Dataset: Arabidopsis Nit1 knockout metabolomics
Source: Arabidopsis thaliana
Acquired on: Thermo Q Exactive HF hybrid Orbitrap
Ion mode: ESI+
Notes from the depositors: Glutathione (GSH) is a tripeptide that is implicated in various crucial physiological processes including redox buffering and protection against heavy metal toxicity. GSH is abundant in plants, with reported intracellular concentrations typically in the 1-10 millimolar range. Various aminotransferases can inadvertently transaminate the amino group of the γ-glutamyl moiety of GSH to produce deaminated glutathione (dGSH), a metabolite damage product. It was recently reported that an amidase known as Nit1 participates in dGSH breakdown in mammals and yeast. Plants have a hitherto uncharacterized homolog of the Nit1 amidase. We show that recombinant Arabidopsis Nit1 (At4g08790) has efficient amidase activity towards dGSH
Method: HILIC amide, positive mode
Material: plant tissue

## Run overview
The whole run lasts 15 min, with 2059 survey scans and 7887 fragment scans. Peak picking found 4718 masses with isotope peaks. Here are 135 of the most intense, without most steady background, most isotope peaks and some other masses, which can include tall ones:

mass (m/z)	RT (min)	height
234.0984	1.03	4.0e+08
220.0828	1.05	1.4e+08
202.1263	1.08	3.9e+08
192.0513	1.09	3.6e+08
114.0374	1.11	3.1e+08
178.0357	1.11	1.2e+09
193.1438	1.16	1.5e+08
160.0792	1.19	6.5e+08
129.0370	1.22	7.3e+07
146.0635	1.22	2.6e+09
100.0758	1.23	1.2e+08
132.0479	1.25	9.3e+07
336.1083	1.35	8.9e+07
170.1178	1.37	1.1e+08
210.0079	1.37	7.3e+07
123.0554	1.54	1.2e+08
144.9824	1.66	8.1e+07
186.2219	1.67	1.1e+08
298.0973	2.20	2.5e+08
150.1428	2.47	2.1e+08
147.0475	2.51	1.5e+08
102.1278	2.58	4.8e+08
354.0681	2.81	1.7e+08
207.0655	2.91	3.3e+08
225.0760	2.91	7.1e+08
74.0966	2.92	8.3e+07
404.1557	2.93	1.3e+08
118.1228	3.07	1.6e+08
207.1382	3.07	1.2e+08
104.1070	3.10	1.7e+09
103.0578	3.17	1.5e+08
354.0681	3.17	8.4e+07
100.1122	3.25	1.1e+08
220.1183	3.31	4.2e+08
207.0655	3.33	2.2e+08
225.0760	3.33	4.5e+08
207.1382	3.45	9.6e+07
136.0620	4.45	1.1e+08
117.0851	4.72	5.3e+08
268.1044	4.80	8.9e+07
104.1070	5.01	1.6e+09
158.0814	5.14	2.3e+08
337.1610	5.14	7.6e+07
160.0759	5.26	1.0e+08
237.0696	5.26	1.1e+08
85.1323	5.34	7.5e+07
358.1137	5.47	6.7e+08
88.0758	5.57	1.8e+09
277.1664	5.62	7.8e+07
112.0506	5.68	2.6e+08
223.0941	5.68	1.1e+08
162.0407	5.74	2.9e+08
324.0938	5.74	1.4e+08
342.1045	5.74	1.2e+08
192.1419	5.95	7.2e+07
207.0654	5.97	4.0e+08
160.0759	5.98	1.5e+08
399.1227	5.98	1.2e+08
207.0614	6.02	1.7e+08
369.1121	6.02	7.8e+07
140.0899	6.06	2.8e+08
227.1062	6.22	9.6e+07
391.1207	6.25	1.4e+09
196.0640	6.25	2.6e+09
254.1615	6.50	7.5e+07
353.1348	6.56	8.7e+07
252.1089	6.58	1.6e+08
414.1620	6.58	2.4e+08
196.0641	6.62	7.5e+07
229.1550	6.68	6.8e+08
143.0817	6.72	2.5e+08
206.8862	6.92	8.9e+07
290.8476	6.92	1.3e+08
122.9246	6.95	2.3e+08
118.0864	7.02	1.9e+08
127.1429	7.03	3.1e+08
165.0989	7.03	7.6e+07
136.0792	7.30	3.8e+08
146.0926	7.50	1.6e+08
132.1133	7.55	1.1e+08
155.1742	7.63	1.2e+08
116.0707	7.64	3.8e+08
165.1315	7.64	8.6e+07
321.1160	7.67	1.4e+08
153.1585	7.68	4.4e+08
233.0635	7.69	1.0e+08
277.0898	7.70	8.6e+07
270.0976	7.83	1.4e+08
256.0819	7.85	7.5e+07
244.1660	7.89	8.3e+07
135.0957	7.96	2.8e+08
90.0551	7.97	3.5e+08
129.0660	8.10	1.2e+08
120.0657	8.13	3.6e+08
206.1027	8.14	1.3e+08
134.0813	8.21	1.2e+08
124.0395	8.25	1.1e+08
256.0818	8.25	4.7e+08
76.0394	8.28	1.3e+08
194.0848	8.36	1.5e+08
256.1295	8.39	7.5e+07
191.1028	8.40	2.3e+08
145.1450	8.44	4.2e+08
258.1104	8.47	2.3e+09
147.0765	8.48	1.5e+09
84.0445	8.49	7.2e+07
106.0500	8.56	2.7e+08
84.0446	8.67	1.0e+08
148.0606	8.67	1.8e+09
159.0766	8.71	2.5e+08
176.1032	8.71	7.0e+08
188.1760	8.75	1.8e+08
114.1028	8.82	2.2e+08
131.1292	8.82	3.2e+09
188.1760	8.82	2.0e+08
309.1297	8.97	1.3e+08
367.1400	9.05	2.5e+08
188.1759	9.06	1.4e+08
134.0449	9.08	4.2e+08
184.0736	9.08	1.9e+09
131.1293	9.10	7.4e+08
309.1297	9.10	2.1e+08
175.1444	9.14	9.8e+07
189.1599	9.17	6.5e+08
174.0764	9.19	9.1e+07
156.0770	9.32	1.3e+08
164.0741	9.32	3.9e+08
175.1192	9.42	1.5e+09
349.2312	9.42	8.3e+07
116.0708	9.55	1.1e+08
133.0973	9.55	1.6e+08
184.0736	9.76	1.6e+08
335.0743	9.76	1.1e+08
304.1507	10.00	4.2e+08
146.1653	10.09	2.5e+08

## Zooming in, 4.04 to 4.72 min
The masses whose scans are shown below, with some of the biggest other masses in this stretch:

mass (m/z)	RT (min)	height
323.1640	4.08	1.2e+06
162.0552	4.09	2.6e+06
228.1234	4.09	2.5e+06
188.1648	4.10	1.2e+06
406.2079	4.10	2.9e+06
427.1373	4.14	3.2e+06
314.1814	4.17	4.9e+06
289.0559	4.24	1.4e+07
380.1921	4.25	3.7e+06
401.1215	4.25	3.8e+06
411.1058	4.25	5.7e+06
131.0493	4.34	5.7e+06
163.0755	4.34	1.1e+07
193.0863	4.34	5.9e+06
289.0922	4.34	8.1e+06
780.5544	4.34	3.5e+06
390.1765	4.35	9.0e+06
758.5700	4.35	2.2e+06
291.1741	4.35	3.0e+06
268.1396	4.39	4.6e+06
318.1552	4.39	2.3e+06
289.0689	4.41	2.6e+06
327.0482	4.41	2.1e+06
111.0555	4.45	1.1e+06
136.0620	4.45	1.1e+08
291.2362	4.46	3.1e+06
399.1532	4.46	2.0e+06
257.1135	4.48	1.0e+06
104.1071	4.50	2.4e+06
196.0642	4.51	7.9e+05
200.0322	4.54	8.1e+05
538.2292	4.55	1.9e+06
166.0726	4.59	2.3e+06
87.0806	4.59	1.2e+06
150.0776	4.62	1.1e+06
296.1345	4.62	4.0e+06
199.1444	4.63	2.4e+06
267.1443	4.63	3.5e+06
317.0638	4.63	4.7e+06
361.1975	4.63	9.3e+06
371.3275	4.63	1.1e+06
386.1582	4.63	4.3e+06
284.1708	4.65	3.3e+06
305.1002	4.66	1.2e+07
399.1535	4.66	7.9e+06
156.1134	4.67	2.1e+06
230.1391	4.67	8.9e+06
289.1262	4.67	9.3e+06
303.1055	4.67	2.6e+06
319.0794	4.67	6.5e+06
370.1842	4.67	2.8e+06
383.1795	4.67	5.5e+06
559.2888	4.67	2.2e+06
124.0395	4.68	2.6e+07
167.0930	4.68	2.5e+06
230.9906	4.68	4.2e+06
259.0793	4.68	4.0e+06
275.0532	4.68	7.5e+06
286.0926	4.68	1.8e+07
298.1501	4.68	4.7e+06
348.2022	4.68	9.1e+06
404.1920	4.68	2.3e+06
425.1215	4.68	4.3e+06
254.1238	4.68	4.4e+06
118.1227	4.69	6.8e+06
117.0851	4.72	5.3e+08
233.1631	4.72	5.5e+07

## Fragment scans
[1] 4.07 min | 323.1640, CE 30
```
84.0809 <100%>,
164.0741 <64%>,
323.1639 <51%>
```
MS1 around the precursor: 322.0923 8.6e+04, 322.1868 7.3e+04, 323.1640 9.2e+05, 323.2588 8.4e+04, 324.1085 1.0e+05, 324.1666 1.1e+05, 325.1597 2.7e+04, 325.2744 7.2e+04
Candidate ion formulas, none certain: C13H27N2O5S+, score 0.85. Top candidate: [M+H]+ of C13H26N2O5S. Under C13H27N2O5S+: assigned product ions: 164.0741 C6H14NO2S+, 84.0809 C5H10N+. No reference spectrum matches.

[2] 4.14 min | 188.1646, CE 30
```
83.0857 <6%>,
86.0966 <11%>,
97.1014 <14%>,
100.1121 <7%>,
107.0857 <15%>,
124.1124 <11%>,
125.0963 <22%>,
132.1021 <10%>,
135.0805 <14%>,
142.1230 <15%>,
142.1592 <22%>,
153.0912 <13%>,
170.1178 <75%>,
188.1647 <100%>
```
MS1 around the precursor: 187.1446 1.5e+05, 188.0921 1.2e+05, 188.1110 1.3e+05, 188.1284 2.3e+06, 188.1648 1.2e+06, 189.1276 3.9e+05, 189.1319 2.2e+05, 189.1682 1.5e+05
Ion C10H22NO2+, likely [M+H]+ of C10H21NO2; structure open. Class: Carboxylic acids and derivatives. The spectrum may be mixed.
Fragment ions: 83.0857 = C6H11+; 86.0966 = C5H12N+; 97.1014 = C7H13+ (C3H9NO2 lost); 100.1121 = C6H14N+ (C4H8O2 lost); 107.0857 = C8H11+; 124.1124 = C8H14N+; 125.0963 = C8H13O+; 132.1021 = C6H14NO2+ (C4H8 lost); 142.1230 = C8H16NO+ (C2H6O lost); 142.1592 = C9H20N+ (CH2O2 lost); 188.1647 = C10H22NO2+ (precursor)

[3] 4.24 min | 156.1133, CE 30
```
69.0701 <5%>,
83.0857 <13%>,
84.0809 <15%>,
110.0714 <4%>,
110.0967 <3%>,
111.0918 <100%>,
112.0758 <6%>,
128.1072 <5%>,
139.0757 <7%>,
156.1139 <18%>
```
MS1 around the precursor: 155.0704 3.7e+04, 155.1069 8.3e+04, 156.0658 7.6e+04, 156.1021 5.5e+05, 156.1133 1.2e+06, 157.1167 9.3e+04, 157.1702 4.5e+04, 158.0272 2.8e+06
Ion C7H14N3O+, likely [M+H]+ of C7H13N3O; structure open. Class: Carboxylic acids and derivatives.
Fragment ions: 69.0701 = C5H9+ (C2H5N3O lost); 83.0857 = C6H11+ (CH3N3O lost); 84.0809 = C5H10N+ (C2H4N2O lost); 111.0918 = C6H11N2+ (CH3NO lost); 112.0758 = C6H10NO+ (CH4N2 lost); 156.1139 = C7H14N3O+ (precursor)

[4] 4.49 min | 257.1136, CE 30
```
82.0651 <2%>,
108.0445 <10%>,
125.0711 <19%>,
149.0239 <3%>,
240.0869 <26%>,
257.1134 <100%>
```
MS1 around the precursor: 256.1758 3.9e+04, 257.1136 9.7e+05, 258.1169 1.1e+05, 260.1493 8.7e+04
[M+H]+ of C11H16N2O5; best candidate, uncertain: 1-(beta-Ribofuranosyl)-1,4-dihydronicotinamide, NC(=O)C1=CN(C2OC(CO)C(O)C2O)C=CC1.
Structure candidates for C11H16N2O5 [M+H]+, most likely first: 59% 1-(beta-Ribofuranosyl)-1,4-dihydronicotinamide, NC(=O)C1=CN(C2OC(CO)C(O)C2O)C=CC1; 3% NC(=O)C1=CN(C2(O)COC(CO)C2O)C=CC1; 38% none of these
Fragment ions: 82.0651 = C5H8N+; 108.0445 = C6H6NO+; 125.0711 = C6H9N2O+; 149.0239 = C8H5O3+; 240.0869 = C11H14NO5+ (NH3 lost); 257.1134 = C11H17N2O5+ (precursor)

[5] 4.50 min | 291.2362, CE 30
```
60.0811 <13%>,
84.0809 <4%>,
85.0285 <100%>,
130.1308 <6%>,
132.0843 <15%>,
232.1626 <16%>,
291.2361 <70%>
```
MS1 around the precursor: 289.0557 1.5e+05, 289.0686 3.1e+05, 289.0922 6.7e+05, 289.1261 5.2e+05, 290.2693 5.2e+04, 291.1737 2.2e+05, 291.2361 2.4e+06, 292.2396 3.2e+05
Losses from the precursor: C3H9N to 232.1626. Low-mass fragments fit 85.0285 C4H5O2+, 60.0811 C3H10N+. No confident formula. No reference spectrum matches.

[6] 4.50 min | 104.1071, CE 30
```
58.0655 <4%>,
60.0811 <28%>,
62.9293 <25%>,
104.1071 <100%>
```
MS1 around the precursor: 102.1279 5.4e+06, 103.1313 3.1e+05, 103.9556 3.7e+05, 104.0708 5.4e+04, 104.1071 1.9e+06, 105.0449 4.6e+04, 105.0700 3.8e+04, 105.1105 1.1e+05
[M]+ of C5H14NO, probably Choline, C[N+](C)(C)CCO. Class: Organonitrogen compounds.
Structure candidates for C5H14NO [M]+, most likely first: 81% Choline, C[N+](C)(C)CCO; 19% none of these
Fragment ions: 58.0655 = C3H8N+ dimethyliminium; 60.0811 = C3H10N+ protonated trimethylamine; 104.1071 = C5H14NO+ (precursor)

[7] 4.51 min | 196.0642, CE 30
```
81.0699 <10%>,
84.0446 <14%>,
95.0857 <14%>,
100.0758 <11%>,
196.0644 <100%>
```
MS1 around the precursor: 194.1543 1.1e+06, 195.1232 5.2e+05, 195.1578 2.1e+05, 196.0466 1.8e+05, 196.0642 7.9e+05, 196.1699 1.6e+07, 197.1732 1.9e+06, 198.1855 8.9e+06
[M+H]+ of C6H13NO4S, probably MES, O=S(=O)(O)CCN1CCOCC1. The spectrum may be mixed.
Structure candidates for C6H13NO4S [M+H]+, most likely first: 75% MES, O=S(=O)(O)CCN1CCOCC1; 25% none of these
Fragment ions: 81.0699 = C6H9+; 84.0446 = C4H6NO+; 100.0758 = C5H10NO+ methylene-morpholinium; 196.0644 = C6H14NO4S+ (precursor)

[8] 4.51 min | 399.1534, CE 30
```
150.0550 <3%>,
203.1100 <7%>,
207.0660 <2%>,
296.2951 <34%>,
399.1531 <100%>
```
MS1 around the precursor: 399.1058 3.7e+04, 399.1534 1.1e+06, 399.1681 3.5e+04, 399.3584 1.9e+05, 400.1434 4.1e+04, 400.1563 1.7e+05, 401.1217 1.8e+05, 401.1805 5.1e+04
The ion is C16H28KN2O7+. Another ion of the same compound would help confirm this.

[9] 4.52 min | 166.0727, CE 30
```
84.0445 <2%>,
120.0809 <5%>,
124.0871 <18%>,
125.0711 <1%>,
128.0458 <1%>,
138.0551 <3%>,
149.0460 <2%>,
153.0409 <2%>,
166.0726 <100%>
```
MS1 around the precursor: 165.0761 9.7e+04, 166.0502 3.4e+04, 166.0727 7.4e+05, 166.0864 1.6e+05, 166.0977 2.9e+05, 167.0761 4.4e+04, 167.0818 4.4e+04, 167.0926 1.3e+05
Tentative composition C6H8N5O+.

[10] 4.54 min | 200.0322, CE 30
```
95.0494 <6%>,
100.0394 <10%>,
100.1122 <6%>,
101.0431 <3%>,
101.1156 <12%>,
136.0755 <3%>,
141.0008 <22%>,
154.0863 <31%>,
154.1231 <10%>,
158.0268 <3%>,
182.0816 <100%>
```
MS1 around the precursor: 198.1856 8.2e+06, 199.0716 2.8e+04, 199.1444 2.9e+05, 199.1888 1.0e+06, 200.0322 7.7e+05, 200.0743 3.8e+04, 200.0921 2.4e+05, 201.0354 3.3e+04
The ion is C6H11KNO4+. Another ion of the same compound would help confirm this. Much of the strong signal is not assigned to this ion.

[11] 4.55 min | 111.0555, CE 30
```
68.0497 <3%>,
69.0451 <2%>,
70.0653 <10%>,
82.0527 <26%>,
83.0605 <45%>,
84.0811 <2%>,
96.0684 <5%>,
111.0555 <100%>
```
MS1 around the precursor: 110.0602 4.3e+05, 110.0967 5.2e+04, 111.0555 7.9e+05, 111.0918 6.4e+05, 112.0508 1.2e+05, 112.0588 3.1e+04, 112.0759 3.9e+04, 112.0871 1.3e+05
[M+H]+ of C5H6N2O, probably Imidazole-4-acetaldehyde, O=CCc1c[nH]cn1. Class: Azoles.
Structure candidates for C5H6N2O [M+H]+, most likely first: 72% Imidazole-4-acetaldehyde, O=CCc1c[nH]cn1; 28% none of these
Fragment ions: 68.0497 = C4H6N+ (HNCO lost); 83.0605 = C4H7N2+ (CO lost); 111.0555 = C5H7N2O+ (precursor)

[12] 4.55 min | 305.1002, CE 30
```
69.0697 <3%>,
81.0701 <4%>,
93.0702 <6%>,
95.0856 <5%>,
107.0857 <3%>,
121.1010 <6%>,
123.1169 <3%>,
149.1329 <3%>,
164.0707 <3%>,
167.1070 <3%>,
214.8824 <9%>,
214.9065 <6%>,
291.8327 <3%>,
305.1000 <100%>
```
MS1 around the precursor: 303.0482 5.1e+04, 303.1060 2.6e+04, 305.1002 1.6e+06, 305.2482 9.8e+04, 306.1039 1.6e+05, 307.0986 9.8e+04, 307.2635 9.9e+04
Ion C14H18NaO6+, likely [M+Na]+ of C14H18O6; structure open. A better scan would help confirm this.
Fragment ions: 69.0697 = C5H9+; 81.0701 = C6H9+; 93.0702 = C7H9+; 95.0856 = C7H11+; 107.0857 = C8H11+; 121.1010 = C9H13+; 123.1169 = C9H15+; 149.1329 = C11H17+; 167.1070 = C10H15O2+; 305.1000 = C14H18NaO6+ (precursor)

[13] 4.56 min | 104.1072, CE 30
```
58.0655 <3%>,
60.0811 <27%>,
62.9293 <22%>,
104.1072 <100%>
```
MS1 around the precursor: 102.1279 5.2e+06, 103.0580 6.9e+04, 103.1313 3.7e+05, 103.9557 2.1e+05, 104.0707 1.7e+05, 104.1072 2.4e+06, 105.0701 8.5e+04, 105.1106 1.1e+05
[M]+ of C5H14NO, probably Choline, C[N+](C)(C)CCO. Class: Organonitrogen compounds.
Structure candidates for C5H14NO [M]+, most likely first: 81% Choline, C[N+](C)(C)CCO; 19% none of these
Fragment ions: 58.0655 = C3H8N+ dimethyliminium; 60.0811 = C3H10N+ protonated trimethylamine; 104.1072 = C5H14NO+ (precursor)

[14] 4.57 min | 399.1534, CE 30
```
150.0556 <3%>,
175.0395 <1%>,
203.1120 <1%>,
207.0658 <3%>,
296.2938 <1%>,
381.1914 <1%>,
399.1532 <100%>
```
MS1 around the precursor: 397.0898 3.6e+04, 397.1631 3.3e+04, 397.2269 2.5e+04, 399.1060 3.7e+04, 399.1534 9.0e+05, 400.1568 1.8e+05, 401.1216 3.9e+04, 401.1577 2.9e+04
Ion C16H28KN2O7+, likely [M+K]+ of C16H28N2O7; structure open. Another ion of the same compound would help confirm this.
Fragment ions: 150.0556 = C8H8NO2+; 175.0395 = C10H7O3+; 207.0658 = C11H11O4+; 399.1532 = C16H28KN2O7+ (precursor)

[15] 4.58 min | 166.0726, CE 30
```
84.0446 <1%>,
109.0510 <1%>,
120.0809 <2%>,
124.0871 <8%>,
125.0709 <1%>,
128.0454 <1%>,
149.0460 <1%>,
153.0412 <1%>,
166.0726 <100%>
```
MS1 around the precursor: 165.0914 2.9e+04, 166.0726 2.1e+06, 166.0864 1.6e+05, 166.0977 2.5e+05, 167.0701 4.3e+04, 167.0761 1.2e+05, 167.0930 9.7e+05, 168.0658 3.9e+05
Tentative composition C6H8N5O+.

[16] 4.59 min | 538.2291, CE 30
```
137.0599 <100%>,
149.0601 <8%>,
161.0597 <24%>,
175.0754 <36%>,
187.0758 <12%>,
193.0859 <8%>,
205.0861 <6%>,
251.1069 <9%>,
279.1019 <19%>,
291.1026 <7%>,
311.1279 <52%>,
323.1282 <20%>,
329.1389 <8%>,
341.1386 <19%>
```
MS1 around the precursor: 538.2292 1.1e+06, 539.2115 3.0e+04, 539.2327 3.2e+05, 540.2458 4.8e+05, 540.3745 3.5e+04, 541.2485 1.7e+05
[M+NH4]+ of C26H32O11; a weak lead is COc1cc(C2Oc3c(OC)cc(C=CCO)cc3C2COC2OC(CO)C(O)C(O)C2O)ccc1O or something close to it. Class: 2-arylbenzofuran flavonoids.
Fragment ions: 137.0599 = C8H9O2+; 149.0601 = C9H9O2+; 161.0597 = C10H9O2+; 175.0754 = C11H11O2+; 187.0758 = C12H11O2+; 193.0859 = C11H13O3+; 205.0861 = C12H13O3+; 251.1069 = C17H15O2+; 279.1019 = C18H15O3+; 291.1026 = C19H15O3+; 311.1279 = C19H19O4+; 329.1389 = C19H21O5+; 341.1386 = C20H21O5+

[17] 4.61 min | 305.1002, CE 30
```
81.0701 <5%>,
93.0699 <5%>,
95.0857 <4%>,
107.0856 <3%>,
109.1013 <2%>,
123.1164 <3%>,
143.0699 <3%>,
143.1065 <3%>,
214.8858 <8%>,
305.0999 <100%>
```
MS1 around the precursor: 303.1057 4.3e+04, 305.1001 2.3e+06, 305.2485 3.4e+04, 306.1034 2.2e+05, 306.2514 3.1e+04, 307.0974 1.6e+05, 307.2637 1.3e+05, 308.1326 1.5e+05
Ion C14H18NaO6+, likely [M+Na]+ of C14H18O6; structure open. A better scan would help confirm this.
Fragment ions: 81.0701 = C6H9+; 93.0699 = C7H9+; 95.0857 = C7H11+; 107.0856 = C8H11+; 109.1013 = C8H13+; 123.1164 = C9H15+; 143.0699 = C7H11O3+; 143.1065 = C8H15O2+; 305.0999 = C14H18NaO6+ (precursor)

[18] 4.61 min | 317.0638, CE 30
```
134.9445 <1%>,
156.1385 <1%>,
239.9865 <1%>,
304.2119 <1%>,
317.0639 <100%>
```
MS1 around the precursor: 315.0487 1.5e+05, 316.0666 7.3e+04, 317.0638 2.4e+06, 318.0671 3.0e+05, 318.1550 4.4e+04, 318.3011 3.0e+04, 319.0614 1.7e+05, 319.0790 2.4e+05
The ion is C11H18KO8+. Another ion of the same compound would help confirm this.

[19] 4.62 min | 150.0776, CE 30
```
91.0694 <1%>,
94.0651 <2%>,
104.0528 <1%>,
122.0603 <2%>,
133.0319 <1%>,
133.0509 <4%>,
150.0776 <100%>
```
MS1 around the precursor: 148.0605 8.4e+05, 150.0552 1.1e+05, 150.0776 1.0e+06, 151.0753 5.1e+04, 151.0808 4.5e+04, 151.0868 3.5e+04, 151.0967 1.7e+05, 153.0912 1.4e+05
Ion C6H8N5+, likely [M+H]+ of C6H7N5; structure open.

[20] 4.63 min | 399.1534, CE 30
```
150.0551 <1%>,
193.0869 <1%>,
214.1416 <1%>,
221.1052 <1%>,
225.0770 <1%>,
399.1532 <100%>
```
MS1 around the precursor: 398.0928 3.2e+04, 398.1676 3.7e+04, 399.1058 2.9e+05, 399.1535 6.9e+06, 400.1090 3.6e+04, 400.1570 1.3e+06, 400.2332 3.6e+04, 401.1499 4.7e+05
Ion C16H28KN2O7+, likely [M+K]+ of C16H28N2O7; structure open. Another ion of the same compound would help confirm this.
Fragment ions: 150.0551 = C8H8NO2+; 193.0869 = C11H13O3+; 221.1052 = C10H18KN2O+; 225.0770 = C11H13O5+; 399.1532 = C16H28KN2O7+ (precursor)

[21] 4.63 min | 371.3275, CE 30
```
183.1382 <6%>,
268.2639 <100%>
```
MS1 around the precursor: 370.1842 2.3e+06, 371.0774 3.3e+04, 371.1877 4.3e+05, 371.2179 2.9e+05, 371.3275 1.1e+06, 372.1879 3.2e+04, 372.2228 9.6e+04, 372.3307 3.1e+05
The ion is C21H43N2O3+.
Fragment ions: 183.1382 = C11H19O2+; 268.2639 = C17H34NO+

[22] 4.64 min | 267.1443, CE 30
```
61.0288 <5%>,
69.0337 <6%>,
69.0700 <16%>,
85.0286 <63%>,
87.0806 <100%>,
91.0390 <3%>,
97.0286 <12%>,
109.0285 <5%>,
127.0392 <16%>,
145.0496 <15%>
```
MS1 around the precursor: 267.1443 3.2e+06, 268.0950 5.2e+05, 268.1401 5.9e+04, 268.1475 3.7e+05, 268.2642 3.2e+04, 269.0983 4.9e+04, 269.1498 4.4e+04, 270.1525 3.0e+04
Ion C11H23O7+, likely [M+H]+ of C11H22O7; structure open. Class: Fatty Acyls.
Structure candidates for C11H22O7 [M+H]+, most likely first: 15% 2-(hydroxymethyl)-6-(4-hydroxypentoxy)oxane-3,4,5-triol, CC(O)CCCOC1OC(CO)C(O)C(O)C1O; 3% CC(CCO)COC1OC(CO)C(O)C(O)C1O (in silico); 82% none of these
Fragment ions: 61.0288 = C2H5O2+; 69.0337 = C4H5O+; 69.0700 = C5H9+; 85.0286 = C4H5O2+; 87.0806 = C5H11O+; 97.0286 = C5H5O2+; 109.0285 = C6H5O2+; 127.0392 = C6H7O3+; 145.0496 = C6H9O4+

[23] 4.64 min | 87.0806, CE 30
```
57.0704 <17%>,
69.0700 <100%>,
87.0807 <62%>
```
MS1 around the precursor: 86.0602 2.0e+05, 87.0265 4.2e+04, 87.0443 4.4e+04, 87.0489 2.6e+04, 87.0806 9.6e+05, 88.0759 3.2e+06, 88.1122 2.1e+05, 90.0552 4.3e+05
Comes out with scan 22, which has this ion among its fragments, so it may be a piece broken off in the ion source. Without that clue: Ion C5H11O+, likely [M+H]+ of C5H10O; structure open.
Structure candidates for C5H10O [M+H]+, most likely first: 10% Isoprenol, C=C(C)CCO; 7% Pentanal, CCCCC=O; 5% 2-methylbutanal, CCC(C)C=O; 78% none of these
Fragment ions: 57.0704 = C4H9+ (CH2O lost); 69.0700 = C5H9+ (H2O lost); 87.0807 = C5H11O+ (precursor)

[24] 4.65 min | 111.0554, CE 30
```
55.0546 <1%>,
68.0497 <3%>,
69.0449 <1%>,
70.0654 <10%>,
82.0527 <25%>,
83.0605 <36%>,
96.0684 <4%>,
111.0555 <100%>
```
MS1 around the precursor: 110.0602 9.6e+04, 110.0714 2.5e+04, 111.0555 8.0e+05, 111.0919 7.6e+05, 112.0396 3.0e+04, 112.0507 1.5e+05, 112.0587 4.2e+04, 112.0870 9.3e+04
[M+H]+ of C5H6N2O, probably Imidazole-4-acetaldehyde, O=CCc1c[nH]cn1. Class: Azoles. The spectrum may be mixed.
Structure candidates for C5H6N2O [M+H]+, most likely first: 72% Imidazole-4-acetaldehyde, O=CCc1c[nH]cn1; 28% none of these
Fragment ions: 68.0497 = C4H6N+ (HNCO lost); 83.0605 = C4H7N2+ (CO lost); 111.0555 = C5H7N2O+ (precursor)

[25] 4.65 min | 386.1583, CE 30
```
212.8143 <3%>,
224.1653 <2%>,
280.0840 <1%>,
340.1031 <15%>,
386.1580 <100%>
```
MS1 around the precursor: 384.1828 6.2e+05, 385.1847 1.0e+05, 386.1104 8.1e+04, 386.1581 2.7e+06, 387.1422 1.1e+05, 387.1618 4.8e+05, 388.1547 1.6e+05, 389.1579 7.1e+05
The ion is C16H29KNO7+. Another ion of the same compound would help confirm this.

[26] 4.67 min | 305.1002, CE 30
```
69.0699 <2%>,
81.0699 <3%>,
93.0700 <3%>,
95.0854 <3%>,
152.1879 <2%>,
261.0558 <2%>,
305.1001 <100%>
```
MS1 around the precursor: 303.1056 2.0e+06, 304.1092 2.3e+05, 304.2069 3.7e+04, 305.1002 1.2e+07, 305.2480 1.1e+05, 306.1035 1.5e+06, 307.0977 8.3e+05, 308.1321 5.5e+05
Appears at about the same time as scan 22, and together they fit one molecule, C11H22O7, as [M+H]+ there and [M+K]+ here. Without that clue: Ion C14H18NaO6+, likely [M+Na]+ of C14H18O6; structure open. A better scan would help confirm this.
Fragment ions: 69.0699 = C5H9+; 81.0699 = C6H9+; 93.0700 = C7H9+; 95.0854 = C7H11+; 305.1001 = C14H18NaO6+ (precursor)

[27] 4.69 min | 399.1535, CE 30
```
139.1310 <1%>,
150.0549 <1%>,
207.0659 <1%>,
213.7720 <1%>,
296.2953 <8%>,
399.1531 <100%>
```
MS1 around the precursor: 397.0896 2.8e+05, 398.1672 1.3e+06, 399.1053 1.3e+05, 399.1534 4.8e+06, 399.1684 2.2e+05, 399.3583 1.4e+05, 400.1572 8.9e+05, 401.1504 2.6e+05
The ion is C16H28KN2O7+. Another ion of the same compound would help confirm this.

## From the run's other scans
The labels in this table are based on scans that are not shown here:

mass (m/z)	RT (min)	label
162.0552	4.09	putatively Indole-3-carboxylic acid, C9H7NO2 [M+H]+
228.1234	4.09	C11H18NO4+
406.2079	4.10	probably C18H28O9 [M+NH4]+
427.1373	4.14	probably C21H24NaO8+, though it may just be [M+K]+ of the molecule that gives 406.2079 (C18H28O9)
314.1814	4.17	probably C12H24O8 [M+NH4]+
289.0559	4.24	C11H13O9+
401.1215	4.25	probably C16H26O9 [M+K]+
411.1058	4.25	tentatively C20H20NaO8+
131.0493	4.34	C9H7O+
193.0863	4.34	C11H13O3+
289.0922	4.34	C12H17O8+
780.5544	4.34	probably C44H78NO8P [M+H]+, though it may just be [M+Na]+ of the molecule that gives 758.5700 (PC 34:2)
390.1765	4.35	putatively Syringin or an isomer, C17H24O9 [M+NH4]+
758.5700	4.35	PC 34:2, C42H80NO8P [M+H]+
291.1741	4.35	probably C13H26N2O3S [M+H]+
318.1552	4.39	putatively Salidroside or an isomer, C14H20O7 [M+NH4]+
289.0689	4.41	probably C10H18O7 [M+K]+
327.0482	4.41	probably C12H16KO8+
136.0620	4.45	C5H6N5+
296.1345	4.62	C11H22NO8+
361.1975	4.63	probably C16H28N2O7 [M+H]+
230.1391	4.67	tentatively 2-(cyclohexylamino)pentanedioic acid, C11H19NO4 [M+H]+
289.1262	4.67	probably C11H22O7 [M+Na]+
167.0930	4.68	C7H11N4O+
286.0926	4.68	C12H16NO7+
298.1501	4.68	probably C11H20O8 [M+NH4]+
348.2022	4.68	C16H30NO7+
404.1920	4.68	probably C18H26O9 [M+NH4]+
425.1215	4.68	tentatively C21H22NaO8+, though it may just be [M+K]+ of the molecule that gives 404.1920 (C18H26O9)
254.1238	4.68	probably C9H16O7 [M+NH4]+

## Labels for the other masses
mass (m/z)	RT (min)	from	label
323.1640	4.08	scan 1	not assigned
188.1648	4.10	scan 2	probably C10H21NO2 [M+H]+ (the spectrum may be mixed)
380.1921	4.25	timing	probably [M+NH4]+ of the molecule that gives 401.1215 (C16H26O9)
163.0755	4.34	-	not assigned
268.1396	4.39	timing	probably [M+NH4]+ of the molecule that gives 289.0689 (C10H18O7)
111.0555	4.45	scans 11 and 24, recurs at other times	likely Imidazole-4-acetaldehyde, C5H6N2O [M+H]+ (perhaps background, or a peak's tail)
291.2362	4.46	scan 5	not assigned
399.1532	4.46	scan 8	probably C16H28KN2O7+
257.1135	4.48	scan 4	tentatively 1-(beta-Ribofuranosyl)-1,4-dihydronicotinamide, C11H16N2O5 [M+H]+
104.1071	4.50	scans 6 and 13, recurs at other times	likely Choline, C5H14NO [M]+ (perhaps background, or a peak's tail)
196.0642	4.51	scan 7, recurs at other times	likely MES, C6H13NO4S [M+H]+ (the spectrum may be mixed), usually a lab contaminant (perhaps background, or a peak's tail)
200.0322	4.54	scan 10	probably C6H11KNO4+ (the spectrum may be mixed)
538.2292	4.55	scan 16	tentatively COc1cc(C2Oc3c(OC)cc(C=CCO)cc3C2COC2OC(CO)C(O)C(O)C2O)ccc1O or an isomer, C26H32O11 [M+NH4]+
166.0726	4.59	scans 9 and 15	tentatively C6H8N5O+
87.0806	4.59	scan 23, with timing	C5H11O+, probably an in-source fragment of the molecule that gives 267.1443 (C11H22O7)
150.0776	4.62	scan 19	probably C6H7N5 [M+H]+
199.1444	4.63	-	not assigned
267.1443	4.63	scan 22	probably C11H22O7 [M+H]+
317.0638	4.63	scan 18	probably C11H18KO8+
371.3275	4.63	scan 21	C21H43N2O3+
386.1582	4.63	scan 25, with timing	probably [M+K]+ of the molecule that gives 348.2022 (C16H29NO7)
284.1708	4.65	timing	probably [M+NH4]+ of the molecule that gives 267.1443 (C11H22O7)
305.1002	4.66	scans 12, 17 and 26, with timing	probably C14H18O6 [M+Na]+, though it may just be [M+K]+ of the molecule that gives 267.1443 (C11H22O7)
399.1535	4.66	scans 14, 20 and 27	probably C16H28N2O7 [M+K]+
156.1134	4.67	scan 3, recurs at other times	probably C7H13N3O [M+H]+ (perhaps background, or a peak's tail)
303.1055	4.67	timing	probably [M+Na]+ of the molecule that gives 298.1501 (C11H20O8)
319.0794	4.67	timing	probably [M+K]+ of the molecule that gives 298.1501 (C11H20O8)
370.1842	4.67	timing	probably [M+Na]+ of the molecule that gives 348.2022 (C16H29NO7)
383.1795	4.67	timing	probably [M+Na]+ of the molecule that gives 399.1535 (C16H28N2O7)
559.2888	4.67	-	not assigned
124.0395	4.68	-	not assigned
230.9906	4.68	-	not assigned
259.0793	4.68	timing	probably [M+Na]+ of the molecule that gives 254.1238 (C9H16O7)
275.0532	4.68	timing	probably [M+K]+ of the molecule that gives 254.1238 (C9H16O7)
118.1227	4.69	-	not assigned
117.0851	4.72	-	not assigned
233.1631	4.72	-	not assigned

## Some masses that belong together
- At 4.25 min, 2 masses probably come from one molecule, C16H26O9: 401.1215 [M+K]+ and 380.1921 [M+NH4]+.
- At 4.41 min, 2 masses probably come from one molecule, C10H18O7: 289.0689 [M+K]+ and 268.1396 [M+NH4]+.
- At 4.63 min, 3 masses probably come from one molecule, C11H22O7: 267.1443 [M+H]+, 284.1708 [M+NH4]+ and 87.0806 fragment.
- At 4.66 min, 2 masses probably come from one molecule, C16H28N2O7: 399.1535 [M+K]+ and 383.1795 [M+Na]+.
- At 4.68 min, 3 masses probably come from one molecule, C11H20O8: 298.1501 [M+NH4]+, 303.1055 [M+Na]+ and 319.0794 [M+K]+.
- At 4.68 min, 3 masses probably come from one molecule, C16H29NO7: 348.2022 [M+H]+, 370.1842 [M+Na]+ and 386.1582 [M+K]+.
- At 4.68 min, 3 masses probably come from one molecule, C9H16O7: 254.1238 [M+NH4]+, 259.0793 [M+Na]+ and 275.0532 [M+K]+.